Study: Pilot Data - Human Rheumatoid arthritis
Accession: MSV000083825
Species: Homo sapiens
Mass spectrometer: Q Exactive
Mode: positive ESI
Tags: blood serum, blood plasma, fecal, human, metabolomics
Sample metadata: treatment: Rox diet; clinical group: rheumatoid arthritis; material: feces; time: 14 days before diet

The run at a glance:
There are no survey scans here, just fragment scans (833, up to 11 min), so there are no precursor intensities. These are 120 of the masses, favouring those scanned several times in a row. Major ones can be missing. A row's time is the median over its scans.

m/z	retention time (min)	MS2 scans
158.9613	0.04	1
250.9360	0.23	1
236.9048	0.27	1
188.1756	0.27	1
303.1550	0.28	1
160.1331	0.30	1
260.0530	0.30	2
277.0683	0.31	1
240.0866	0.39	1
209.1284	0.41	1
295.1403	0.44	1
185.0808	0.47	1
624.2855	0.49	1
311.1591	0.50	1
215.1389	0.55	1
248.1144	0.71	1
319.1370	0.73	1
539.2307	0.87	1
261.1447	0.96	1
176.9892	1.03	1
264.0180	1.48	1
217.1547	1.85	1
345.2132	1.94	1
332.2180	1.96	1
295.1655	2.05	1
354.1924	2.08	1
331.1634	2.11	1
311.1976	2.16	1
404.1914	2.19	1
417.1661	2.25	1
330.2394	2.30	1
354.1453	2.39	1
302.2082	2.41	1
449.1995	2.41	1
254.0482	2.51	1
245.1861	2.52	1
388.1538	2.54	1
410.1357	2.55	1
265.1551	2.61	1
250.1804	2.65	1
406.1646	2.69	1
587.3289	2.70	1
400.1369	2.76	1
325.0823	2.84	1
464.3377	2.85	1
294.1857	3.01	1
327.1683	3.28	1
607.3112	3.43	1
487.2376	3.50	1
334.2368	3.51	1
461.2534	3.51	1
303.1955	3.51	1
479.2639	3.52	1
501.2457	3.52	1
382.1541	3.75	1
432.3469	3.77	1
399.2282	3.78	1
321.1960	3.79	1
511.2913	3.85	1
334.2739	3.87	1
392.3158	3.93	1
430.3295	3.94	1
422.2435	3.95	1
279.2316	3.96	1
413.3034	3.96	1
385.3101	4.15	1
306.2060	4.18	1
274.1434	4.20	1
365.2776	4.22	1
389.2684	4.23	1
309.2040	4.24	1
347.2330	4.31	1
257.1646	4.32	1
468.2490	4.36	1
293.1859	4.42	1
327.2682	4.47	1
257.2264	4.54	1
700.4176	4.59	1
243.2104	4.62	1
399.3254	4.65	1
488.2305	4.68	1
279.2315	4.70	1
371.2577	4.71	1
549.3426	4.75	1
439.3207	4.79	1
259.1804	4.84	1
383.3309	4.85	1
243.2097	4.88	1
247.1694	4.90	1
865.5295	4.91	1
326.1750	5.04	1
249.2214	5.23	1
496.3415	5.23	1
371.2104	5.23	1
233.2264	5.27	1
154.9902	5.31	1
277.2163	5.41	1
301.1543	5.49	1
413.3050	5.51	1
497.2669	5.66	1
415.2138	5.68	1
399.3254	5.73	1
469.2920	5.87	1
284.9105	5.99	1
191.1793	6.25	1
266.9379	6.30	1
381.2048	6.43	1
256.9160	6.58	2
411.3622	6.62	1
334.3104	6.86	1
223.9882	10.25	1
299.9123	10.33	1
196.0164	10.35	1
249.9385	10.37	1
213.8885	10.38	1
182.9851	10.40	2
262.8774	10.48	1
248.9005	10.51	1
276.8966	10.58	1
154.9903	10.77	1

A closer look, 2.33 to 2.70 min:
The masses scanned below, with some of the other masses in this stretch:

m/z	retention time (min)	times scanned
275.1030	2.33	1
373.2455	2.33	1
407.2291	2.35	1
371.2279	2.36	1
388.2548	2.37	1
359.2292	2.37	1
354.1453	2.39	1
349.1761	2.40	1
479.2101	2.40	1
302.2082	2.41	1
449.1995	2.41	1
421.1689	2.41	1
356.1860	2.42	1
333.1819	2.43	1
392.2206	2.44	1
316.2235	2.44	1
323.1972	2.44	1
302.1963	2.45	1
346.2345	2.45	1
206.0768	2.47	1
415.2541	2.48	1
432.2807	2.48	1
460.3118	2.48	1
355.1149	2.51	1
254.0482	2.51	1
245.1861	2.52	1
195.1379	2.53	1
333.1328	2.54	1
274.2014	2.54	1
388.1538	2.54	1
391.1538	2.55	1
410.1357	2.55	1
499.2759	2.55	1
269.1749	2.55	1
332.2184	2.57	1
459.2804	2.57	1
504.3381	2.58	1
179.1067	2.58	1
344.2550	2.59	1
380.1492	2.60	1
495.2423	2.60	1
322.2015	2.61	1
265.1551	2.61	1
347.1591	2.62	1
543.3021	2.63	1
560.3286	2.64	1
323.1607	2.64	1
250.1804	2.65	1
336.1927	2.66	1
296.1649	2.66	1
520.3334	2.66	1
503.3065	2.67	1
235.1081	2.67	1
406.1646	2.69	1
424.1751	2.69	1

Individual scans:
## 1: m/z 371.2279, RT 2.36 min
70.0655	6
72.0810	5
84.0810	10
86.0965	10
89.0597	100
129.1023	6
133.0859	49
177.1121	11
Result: Fragments with one fitting formula: 133.0859 C6H13O3+, 129.1023 C6H13N2O+, 89.0597 C4H9O2+, 86.0965 C5H12N+, 84.0810 C5H10N+, 72.0810 C4H10N+, 70.0655 C4H8N+. Possible markers: 133.0859 (polyethylene glycol unit), 89.0597 (polyethylene glycol unit). Formula: undetermined. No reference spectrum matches.

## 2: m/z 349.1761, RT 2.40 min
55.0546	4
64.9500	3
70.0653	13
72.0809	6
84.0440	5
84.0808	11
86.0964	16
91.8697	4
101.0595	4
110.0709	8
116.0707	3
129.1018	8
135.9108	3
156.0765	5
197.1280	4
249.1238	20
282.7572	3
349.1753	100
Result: Tentative composition C18H25N2O5+. This ion alone may not settle the call. Confidence 0.68.
Peak formulas, by exact mass: 55.0546 = C4H7+ | 70.0653 = C4H8N+ | 72.0809 = C4H10N+ | 84.0440 = C4H6NO+ | 84.0808 = C5H10N+ | 86.0964 = C5H12N+ | 101.0595 = C5H9O2+ | 116.0707 = C5H10NO2+ | 129.1018 = C6H13N2O+ | 197.1280 = C10H17N2O2+ | 249.1238 = C13H17N2O3+ | 349.1753 = C18H25N2O5+ (precursor)

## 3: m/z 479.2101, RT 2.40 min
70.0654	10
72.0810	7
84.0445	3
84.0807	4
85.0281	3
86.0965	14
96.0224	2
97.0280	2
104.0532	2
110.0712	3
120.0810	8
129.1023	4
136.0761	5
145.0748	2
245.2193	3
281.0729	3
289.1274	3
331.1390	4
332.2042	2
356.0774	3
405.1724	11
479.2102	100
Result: Fragments with one fitting formula: 136.0761 C8H10NO+, 129.1023 C6H13N2O+, 120.0810 C8H10N+, 110.0712 C5H8N3+, 97.0280 C5H5O2+, 86.0965 C5H12N+, 85.0281 C4H5O2+, 84.0807 C5H10N+, 84.0445 C4H6NO+, 72.0810 C4H10N+, 70.0654 C4H8N+. Possible markers: 136.0761 (tyrosine immonium), 120.0810 (phenylalanine immonium), 110.0712 (histidine immonium). Formula: undetermined. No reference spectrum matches.

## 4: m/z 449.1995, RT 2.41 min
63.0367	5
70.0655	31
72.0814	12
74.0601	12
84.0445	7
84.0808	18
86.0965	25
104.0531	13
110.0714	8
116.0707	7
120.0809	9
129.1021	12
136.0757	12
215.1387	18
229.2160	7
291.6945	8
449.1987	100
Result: Fragments with one fitting formula: 136.0757 C8H10NO+, 129.1021 C6H13N2O+, 120.0809 C8H10N+, 116.0707 C5H10NO2+, 110.0714 C5H8N3+, 86.0965 C5H12N+, 84.0808 C5H10N+, 84.0445 C4H6NO+, 74.0601 C3H8NO+, 70.0655 C4H8N+. Possible markers: 136.0757 (tyrosine immonium), 120.0809 (phenylalanine immonium), 110.0714 (histidine immonium). Formula: undetermined. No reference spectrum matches.

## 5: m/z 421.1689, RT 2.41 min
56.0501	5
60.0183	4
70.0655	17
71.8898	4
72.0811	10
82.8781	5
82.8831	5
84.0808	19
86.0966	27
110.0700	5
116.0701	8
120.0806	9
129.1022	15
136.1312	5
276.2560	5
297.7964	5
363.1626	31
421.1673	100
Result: Fragments with one fitting formula: 129.1022 C6H13N2O+, 120.0806 C8H10N+, 86.0966 C5H12N+, 84.0808 C5H10N+, 72.0811 C4H10N+, 70.0655 C4H8N+. Possible markers: 120.0806 (phenylalanine immonium), 86.0966 (leucine or isoleucine immonium), 84.0808 (lysine or pipecolate immonium). Ranked ion formulas (unconfirmed): C22H27ClFN2O3+ 0.14. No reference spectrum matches.

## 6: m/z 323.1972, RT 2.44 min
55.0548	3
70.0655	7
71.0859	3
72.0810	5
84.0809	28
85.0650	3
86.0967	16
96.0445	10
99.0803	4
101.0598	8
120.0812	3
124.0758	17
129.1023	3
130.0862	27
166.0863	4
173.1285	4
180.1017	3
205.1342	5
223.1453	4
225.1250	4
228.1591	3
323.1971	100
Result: Fragments with one fitting formula: 173.1285 C8H17N2O2+, 166.0863 C9H12NO2+, 130.0862 C6H12NO2+, 129.1023 C6H13N2O+, 124.0758 C7H10NO+, 120.0812 C8H10N+, 101.0598 C5H9O2+, 99.0803 C6H11O+, 96.0445 C5H6NO+, 86.0967 C5H12N+, 85.0650 C5H9O+, 84.0809 C5H10N+, 72.0810 C4H10N+, 71.0859 C5H11+, 70.0655 C4H8N+. Possible markers: 86.0967 (leucine or isoleucine immonium), 84.0809 (lysine or pipecolate immonium), 70.0655 (proline immonium). Ranked ion formulas (unconfirmed): C17H27N2O4+ 0.12. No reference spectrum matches.

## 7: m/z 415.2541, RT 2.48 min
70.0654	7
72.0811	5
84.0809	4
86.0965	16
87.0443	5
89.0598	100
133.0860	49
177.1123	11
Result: Fragments with one fitting formula: 133.0860 C6H13O3+, 89.0598 C4H9O2+, 86.0965 C5H12N+, 72.0811 C4H10N+, 70.0654 C4H8N+. Possible markers: 133.0860 (polyethylene glycol unit), 89.0598 (polyethylene glycol unit), 86.0965 (leucine or isoleucine immonium). Formula: undetermined. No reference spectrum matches.

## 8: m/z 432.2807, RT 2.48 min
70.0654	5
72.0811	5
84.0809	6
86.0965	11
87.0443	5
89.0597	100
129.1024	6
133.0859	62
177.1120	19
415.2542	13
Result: Likely Nonaethylene glycol, OCCOCCOCCOCCOCCOCCOCCOCCOCCO (C18H38O10, [M+NH4]+). Confidence 0.86.
Peak formulas, by exact mass: 87.0443 = C4H7O2+ | 89.0597 = C4H9O2+ | 133.0859 = C6H13O3+ | 177.1120 = C8H17O4+ | 415.2542 = C18H39O10+ loss of NH3
Candidates for C18H38O10 [M+NH4]+, with the chance of each: Nonaethylene glycol, OCCOCCOCCOCCOCCOCCOCCOCCOCCO (86%) | other (14%)

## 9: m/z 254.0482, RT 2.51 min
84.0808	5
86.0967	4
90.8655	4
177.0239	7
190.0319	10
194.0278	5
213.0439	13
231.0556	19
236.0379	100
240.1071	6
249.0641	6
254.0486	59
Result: Likely formula C11H11NO4S ([M+H]+, ion C11H12NO4S+). Confidence 0.70.
Peak formulas, by exact mass: 190.0319 = C10H8NOS+ loss of CH2O2 + H2O | 194.0278 = C9H8NO2S+ loss of C2H4O2 | 236.0379 = C11H10NO3S+ loss of H2O | 254.0486 = C11H12NO4S+ (precursor)

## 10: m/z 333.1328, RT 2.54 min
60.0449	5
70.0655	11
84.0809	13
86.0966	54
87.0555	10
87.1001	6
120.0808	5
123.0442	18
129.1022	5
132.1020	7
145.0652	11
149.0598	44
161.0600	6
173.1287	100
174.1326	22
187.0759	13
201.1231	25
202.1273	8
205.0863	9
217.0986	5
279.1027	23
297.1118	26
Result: Precursor loses 2 H2O to 297.1118, C6H10O4 to 187.0759. Fragments with one fitting formula: 173.1287 C8H17N2O2+, 132.1020 C6H14NO2+, 129.1022 C6H13N2O+, 123.0442 C7H7O2+, 87.0555 C3H7N2O+, 86.0966 C5H12N+, 84.0809 C5H10N+, 70.0655 C4H8N+. Possible markers: 86.0966 (leucine or isoleucine immonium). Formula: undetermined. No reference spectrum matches.

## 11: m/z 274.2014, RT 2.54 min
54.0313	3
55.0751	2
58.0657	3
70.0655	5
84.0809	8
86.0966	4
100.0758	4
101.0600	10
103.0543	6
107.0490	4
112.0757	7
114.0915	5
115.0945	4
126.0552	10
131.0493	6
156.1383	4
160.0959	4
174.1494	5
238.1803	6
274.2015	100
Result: Likely formula C14H27NO4 ([M+H]+, ion C14H28NO4+). Confidence 0.94.
Peak formulas, by exact mass: 58.0657 = C3H8N+ | 70.0655 = C4H8N+ | 84.0809 = C5H10N+ | 86.0966 = C5H12N+ | 100.0758 = C5H10NO+ | 101.0600 = C5H9O2+ | 103.0543 = C8H7+ | 107.0490 = C7H7O+ | 112.0757 = C6H10NO+ | 114.0915 = C6H12NO+ | 126.0552 = C6H8NO2+ | 131.0493 = C9H7O+ | 156.1383 = C9H18NO+ | 160.0959 = C7H14NO3+ | 174.1494 = C9H20NO2+ | 238.1803 = C14H24NO2+ loss of 2 H2O | 274.2015 = C14H28NO4+ (precursor)
Candidates for C14H27NO4 [M+H]+, with the chance of each: O=C(O)CCCCCCCCNCCCCC(=O)O (in silico) (19%) | other (81%)

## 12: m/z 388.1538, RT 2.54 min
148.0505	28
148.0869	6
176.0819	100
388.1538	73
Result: [M+H]+ of C19H22ClN5O2; best candidate, uncertain: 4'-hydroxytrazodone, O=c1n(CCCN2CCN(c3ccc(O)c(Cl)c3)CC2)nc2ccccn12. Confidence 0.63.
Peak formulas, by exact mass: 148.0505 = C7H6N3O+ | 148.0869 = C8H10N3+ | 176.0819 = C9H10N3O+ | 388.1538 = C19H23ClN5O2+ (precursor)
Candidates for C19H22ClN5O2 [M+H]+, with the chance of each: 4'-hydroxytrazodone, O=c1n(CCCN2CCN(c3ccc(O)c(Cl)c3)CC2)nc2ccccn12 (63%) | O=c1n(CCC[N+]2([O-])CCN(c3cccc(Cl)c3)CC2)nc2ccccn12 (4%) | other (33%)

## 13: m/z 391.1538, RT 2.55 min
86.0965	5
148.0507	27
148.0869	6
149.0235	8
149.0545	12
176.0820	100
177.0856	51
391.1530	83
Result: Fragments with one fitting formula: 148.0869 C8H10N3+, 86.0965 C5H12N+. Formula: undetermined. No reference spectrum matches.

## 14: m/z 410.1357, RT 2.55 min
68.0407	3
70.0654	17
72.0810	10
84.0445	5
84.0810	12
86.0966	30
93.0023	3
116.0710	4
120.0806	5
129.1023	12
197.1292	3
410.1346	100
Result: Appears at about the same time as scan 12, and the two masses fit one molecule, C19H22ClN5O2, as [M+H]+ there and [M+Na]+ here. [M+Na]+ of C19H22ClN5O2; best candidate, uncertain: 4'-hydroxytrazodone, O=c1n(CCCN2CCN(c3ccc(O)c(Cl)c3)CC2)nc2ccccn12. This ion alone may not settle the call. Confidence 0.57.
Peak formulas, by exact mass: 70.0654 = C4H8N+ | 72.0810 = C4H10N+ | 84.0445 = C4H6NO+ | 84.0810 = C5H10N+ | 86.0966 = C5H12N+ | 116.0710 = C5H10NO2+ | 120.0806 = C8H10N+ | 129.1023 = C6H13N2O+ | 410.1346 = C19H22ClN5NaO2+ (precursor)

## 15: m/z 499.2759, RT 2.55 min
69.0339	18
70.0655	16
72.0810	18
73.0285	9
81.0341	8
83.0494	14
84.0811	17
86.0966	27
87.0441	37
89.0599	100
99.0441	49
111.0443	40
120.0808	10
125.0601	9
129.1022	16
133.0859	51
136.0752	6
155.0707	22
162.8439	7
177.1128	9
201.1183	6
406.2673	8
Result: Fragments with one fitting formula: 155.0707 C8H11O3+, 136.0752 C8H10NO+, 133.0859 C6H13O3+, 129.1022 C6H13N2O+, 125.0601 C7H9O2+, 120.0808 C8H10N+, 111.0443 C6H7O2+, 99.0441 C5H7O2+, 89.0599 C4H9O2+, 87.0441 C4H7O2+, 86.0966 C5H12N+, 84.0811 C5H10N+, 83.0494 C5H7O+, 73.0285 C3H5O2+, 72.0810 C4H10N+, 70.0655 C4H8N+, 69.0339 C4H5O+. Possible markers: 133.0859 (polyethylene glycol unit), 89.0599 (polyethylene glycol unit), 86.0966 (leucine or isoleucine immonium). Ranked ion formulas (unconfirmed): C23H39N4O8+ 0.21. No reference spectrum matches.

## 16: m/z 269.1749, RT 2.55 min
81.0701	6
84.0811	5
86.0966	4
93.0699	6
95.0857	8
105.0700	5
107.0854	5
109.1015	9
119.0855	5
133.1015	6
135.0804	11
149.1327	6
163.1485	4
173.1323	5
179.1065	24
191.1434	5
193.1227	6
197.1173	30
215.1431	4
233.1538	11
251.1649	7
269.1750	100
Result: Formula only (level 4): ion C15H25O4+; adduct uncertain.
Peak formulas, by exact mass: 81.0701 = C6H9+ | 93.0699 = C7H9+ | 95.0857 = C7H11+ | 105.0700 = C8H9+ | 107.0854 = C8H11+ | 109.1015 = C8H13+ | 119.0855 = C9H11+ | 133.1015 = C10H13+ | 135.0804 = C9H11O+ | 149.1327 = C11H17+ | 163.1485 = C12H19+ | 173.1323 = C13H17+ | 179.1065 = C11H15O2+ loss of C4H10O2 | 191.1434 = C13H19O+ loss of C2H6O3 | 193.1227 = C12H17O2+ loss of C3H8O2 | 197.1173 = C11H17O3+ loss of C4H8O | 215.1431 = C15H19O+ loss of 3 H2O | 233.1538 = C15H21O2+ loss of 2 H2O | 251.1649 = C15H23O3+ loss of H2O | 269.1750 = C15H25O4+ (precursor)

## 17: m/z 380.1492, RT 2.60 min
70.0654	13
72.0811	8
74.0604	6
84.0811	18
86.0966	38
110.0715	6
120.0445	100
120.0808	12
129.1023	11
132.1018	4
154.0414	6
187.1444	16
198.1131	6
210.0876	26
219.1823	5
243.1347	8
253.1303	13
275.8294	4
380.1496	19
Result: Fragments with one fitting formula: 129.1023 C6H13N2O+, 120.0808 C8H10N+, 110.0715 C5H8N3+, 86.0966 C5H12N+, 84.0811 C5H10N+, 74.0604 C3H8NO+, 72.0811 C4H10N+, 70.0654 C4H8N+. Possible markers: 86.0966 (leucine or isoleucine immonium), 84.0811 (lysine or pipecolate immonium). Formula: undetermined. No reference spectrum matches.

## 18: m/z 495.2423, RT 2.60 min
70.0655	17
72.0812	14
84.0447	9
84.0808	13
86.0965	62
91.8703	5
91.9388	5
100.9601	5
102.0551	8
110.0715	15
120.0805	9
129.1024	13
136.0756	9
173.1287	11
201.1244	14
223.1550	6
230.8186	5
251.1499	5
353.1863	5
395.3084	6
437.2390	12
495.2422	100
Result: Likely formula C23H34N4O8 ([M+H]+, ion C23H35N4O8+). Confidence 0.72.
Peak formulas, by exact mass: 70.0655 = C4H8N+ | 72.0812 = C4H10N+ | 84.0447 = C4H6NO+ | 84.0808 = C5H10N+ | 86.0965 = C5H12N+ | 102.0551 = C4H8NO2+ | 110.0715 = C5H8N3+ | 120.0805 = C8H10N+ | 129.1024 = C6H13N2O+ | 136.0756 = C8H10NO+ | 173.1287 = C8H17N2O2+ | 201.1244 = C9H17N2O3+ | 353.1863 = C21H25N2O3+ | 437.2390 = C21H33N4O6+ loss of C2H2O2 | 495.2422 = C23H35N4O8+ (precursor)

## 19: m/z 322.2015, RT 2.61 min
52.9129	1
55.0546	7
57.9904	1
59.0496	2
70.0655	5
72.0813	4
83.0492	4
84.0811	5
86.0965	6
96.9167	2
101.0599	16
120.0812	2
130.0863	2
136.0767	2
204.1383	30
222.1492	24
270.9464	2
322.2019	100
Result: The ion is C18H28NO4+. Confidence 1.00.
Peak formulas, by exact mass: 55.0546 = C4H7+ | 59.0496 = C3H7O+ | 70.0655 = C4H8N+ | 72.0813 = C4H10N+ | 83.0492 = C5H7O+ | 84.0811 = C5H10N+ | 86.0965 = C5H12N+ | 101.0599 = C5H9O2+ | 120.0812 = C8H10N+ | 130.0863 = C6H12NO2+ | 136.0767 = C8H10NO+ | 204.1383 = C13H18NO+ | 222.1492 = C13H20NO2+ | 322.2019 = C18H28NO4+ (precursor)

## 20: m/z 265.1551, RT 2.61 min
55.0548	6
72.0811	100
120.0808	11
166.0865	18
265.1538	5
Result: Level 2: Valylphenylalanine | C14H20N2O3 | [M+H]+ | C(C)(C)C(N)C(=O)NC(Cc1ccccc1)C(=O)O Isomers are not excluded.
Peak formulas, by exact mass: 55.0548 = C4H7+ | 72.0811 = C4H10N+ valine immonium | 120.0808 = C8H10N+ phenylalanine immonium | 166.0865 = C9H12NO2+ loss of C5H9NO | 265.1538 = C14H21N2O3+ (precursor)

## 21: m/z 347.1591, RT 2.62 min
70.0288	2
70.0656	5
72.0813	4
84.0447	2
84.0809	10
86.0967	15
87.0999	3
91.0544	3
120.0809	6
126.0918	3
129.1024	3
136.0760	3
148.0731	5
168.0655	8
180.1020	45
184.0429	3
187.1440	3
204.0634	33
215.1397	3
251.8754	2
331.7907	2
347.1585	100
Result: Fragments with one fitting formula: 168.0655 C8H10NO3+, 136.0760 C8H10NO+, 129.1024 C6H13N2O+, 126.0918 C7H12NO+, 120.0809 C8H10N+, 91.0544 C7H7+, 86.0967 C5H12N+, 84.0809 C5H10N+, 70.0656 C4H8N+. Possible markers: 86.0967 (leucine or isoleucine immonium), 84.0809 (lysine or pipecolate immonium). Formula: undetermined. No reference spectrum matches.

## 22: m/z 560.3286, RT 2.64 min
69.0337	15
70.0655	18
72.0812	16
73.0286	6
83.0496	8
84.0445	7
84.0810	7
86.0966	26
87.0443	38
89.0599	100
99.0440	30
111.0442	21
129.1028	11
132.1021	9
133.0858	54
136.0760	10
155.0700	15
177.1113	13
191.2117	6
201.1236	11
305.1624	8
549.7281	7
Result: The ion is C24H50NO13+. This scan alone may not settle the call. Confidence 0.93.
Peak formulas, by exact mass: 69.0337 = C4H5O+ | 73.0286 = C3H5O2+ | 83.0496 = C5H7O+ | 87.0443 = C4H7O2+ | 89.0599 = C4H9O2+ | 99.0440 = C5H7O2+ | 111.0442 = C6H7O2+ | 133.0858 = C6H13O3+ | 155.0700 = C8H11O3+ | 177.1113 = C8H17O4+

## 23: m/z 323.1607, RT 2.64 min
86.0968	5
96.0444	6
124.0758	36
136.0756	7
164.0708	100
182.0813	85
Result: Tentative composition C16H23N2O5+. Confidence 0.51.
Peak formulas, by exact mass: 86.0968 = C5H12N+ | 96.0444 = C5H6NO+ | 124.0758 = C7H10NO+ | 136.0756 = C8H10NO+ | 164.0708 = C9H10NO2+ | 182.0813 = C9H12NO3+

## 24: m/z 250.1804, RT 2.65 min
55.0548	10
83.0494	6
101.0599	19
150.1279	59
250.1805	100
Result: The ion is C15H24NO2+. Confidence 1.00.
Peak formulas, by exact mass: 55.0548 = C4H7+ | 83.0494 = C5H7O+ | 101.0599 = C5H9O2+ | 150.1279 = C10H16N+ | 250.1805 = C15H24NO2+ (precursor)

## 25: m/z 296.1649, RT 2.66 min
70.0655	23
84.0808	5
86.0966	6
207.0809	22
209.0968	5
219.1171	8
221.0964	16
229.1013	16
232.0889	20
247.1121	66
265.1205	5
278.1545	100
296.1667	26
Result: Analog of E-10-Hydroxynortriptyline (CNCCC=C1c2ccccc2CC(O)c2ccccc21); mass difference +15.9949, +O. Ion C19H22NO2+, neutral C19H21NO2. Likely change: an extra oxygen (hydroxylated or oxidized form). Treat the relationship as a lead only.
Peak formulas, by exact mass: 70.0655 = C4H8N+ | 84.0808 = C5H10N+ | 207.0809 = C15H11O+ loss of C4H11NO | 209.0968 = C15H13O+ loss of C4H9NO | 219.1171 = C17H15+ loss of C2H7NO2 | 221.0964 = C16H13O+ loss of C3H9NO | 229.1013 = C18H13+ | 232.0889 = C17H12O+• | 247.1121 = C18H15O+ | 278.1545 = C19H20NO+ loss of H2O | 296.1667 = C19H22NO2+ (precursor)

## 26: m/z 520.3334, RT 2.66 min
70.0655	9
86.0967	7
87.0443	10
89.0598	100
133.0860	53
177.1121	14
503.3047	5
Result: The ion is C22H50NO12+. Confidence 0.98.
Peak formulas, by exact mass: 87.0443 = C4H7O2+ | 89.0598 = C4H9O2+ | 133.0860 = C6H13O3+ | 177.1121 = C8H17O4+

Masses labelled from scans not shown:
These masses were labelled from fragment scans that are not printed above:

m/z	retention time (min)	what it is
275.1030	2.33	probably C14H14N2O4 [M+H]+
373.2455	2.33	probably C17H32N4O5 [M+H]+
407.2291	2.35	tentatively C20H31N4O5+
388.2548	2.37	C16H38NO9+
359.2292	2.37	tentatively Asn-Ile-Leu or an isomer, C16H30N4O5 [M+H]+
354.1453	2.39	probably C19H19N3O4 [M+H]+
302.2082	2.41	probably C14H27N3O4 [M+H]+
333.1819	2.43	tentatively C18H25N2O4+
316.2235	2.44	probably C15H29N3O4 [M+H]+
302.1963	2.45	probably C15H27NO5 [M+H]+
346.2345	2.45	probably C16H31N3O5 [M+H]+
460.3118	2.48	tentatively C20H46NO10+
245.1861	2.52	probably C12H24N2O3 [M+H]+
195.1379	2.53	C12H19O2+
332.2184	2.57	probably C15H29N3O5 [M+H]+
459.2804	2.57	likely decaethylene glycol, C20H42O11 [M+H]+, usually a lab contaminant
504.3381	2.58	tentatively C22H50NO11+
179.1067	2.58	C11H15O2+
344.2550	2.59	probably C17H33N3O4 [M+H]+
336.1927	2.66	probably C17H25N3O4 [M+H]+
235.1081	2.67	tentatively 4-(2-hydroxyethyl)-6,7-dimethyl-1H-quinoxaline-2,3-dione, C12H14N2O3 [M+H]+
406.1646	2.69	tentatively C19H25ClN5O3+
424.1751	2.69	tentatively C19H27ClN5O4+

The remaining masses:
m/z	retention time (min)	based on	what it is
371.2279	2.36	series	likely a PEG-type polymer or detergent, in a series 44.026 Da apart in neutral mass
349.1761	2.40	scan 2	tentatively C18H25N2O5+
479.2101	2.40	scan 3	unknown
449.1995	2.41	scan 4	unknown
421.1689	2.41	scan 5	unknown
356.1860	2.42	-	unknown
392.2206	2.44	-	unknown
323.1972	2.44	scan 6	unknown
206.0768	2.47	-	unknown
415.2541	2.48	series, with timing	probably [M+H]+ of the molecule that gives 432.2807 (likely Nonaethylene glycol), usually a lab contaminant
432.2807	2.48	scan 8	likely Nonaethylene glycol, C18H38O10 [M+NH4]+, usually a lab contaminant
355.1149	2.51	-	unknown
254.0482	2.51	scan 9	probably C11H11NO4S [M+H]+
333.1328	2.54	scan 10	unknown
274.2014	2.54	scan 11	probably C14H27NO4 [M+H]+
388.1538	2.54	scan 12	tentatively 4'-hydroxytrazodone, C19H22ClN5O2 [M+H]+
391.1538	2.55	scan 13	unknown
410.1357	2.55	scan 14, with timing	probably [M+Na]+ of the molecule that gives 388.1538 (tentatively 4'-hydroxytrazodone)
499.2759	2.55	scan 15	unknown
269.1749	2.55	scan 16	C15H25O4+
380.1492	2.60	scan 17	unknown
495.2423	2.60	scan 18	probably C23H34N4O8 [M+H]+
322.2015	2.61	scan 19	C18H28NO4+
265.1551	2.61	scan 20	putatively Valylphenylalanine, C14H20N2O3 [M+H]+
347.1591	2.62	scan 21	unknown
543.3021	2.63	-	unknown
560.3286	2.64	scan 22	probably C24H50NO13+
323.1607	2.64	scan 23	tentatively C16H23N2O5+
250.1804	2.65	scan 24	C15H24NO2+
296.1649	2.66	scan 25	C19H22NO2+
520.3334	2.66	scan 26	C22H50NO12+
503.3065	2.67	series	likely a PEG-type polymer or detergent, in a series 44.026 Da apart in neutral mass

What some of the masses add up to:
- At 2.48 min, 2 masses probably come from one molecule, likely Nonaethylene glycol (C18H38O10), usually a lab contaminant: 432.2807 [M+NH4]+ and 415.2541 [M+H]+.
- At 2.54 min, 2 masses probably come from one molecule, tentatively 4'-hydroxytrazodone (C19H22ClN5O2): 388.1538 [M+H]+ and 410.1357 [M+Na]+.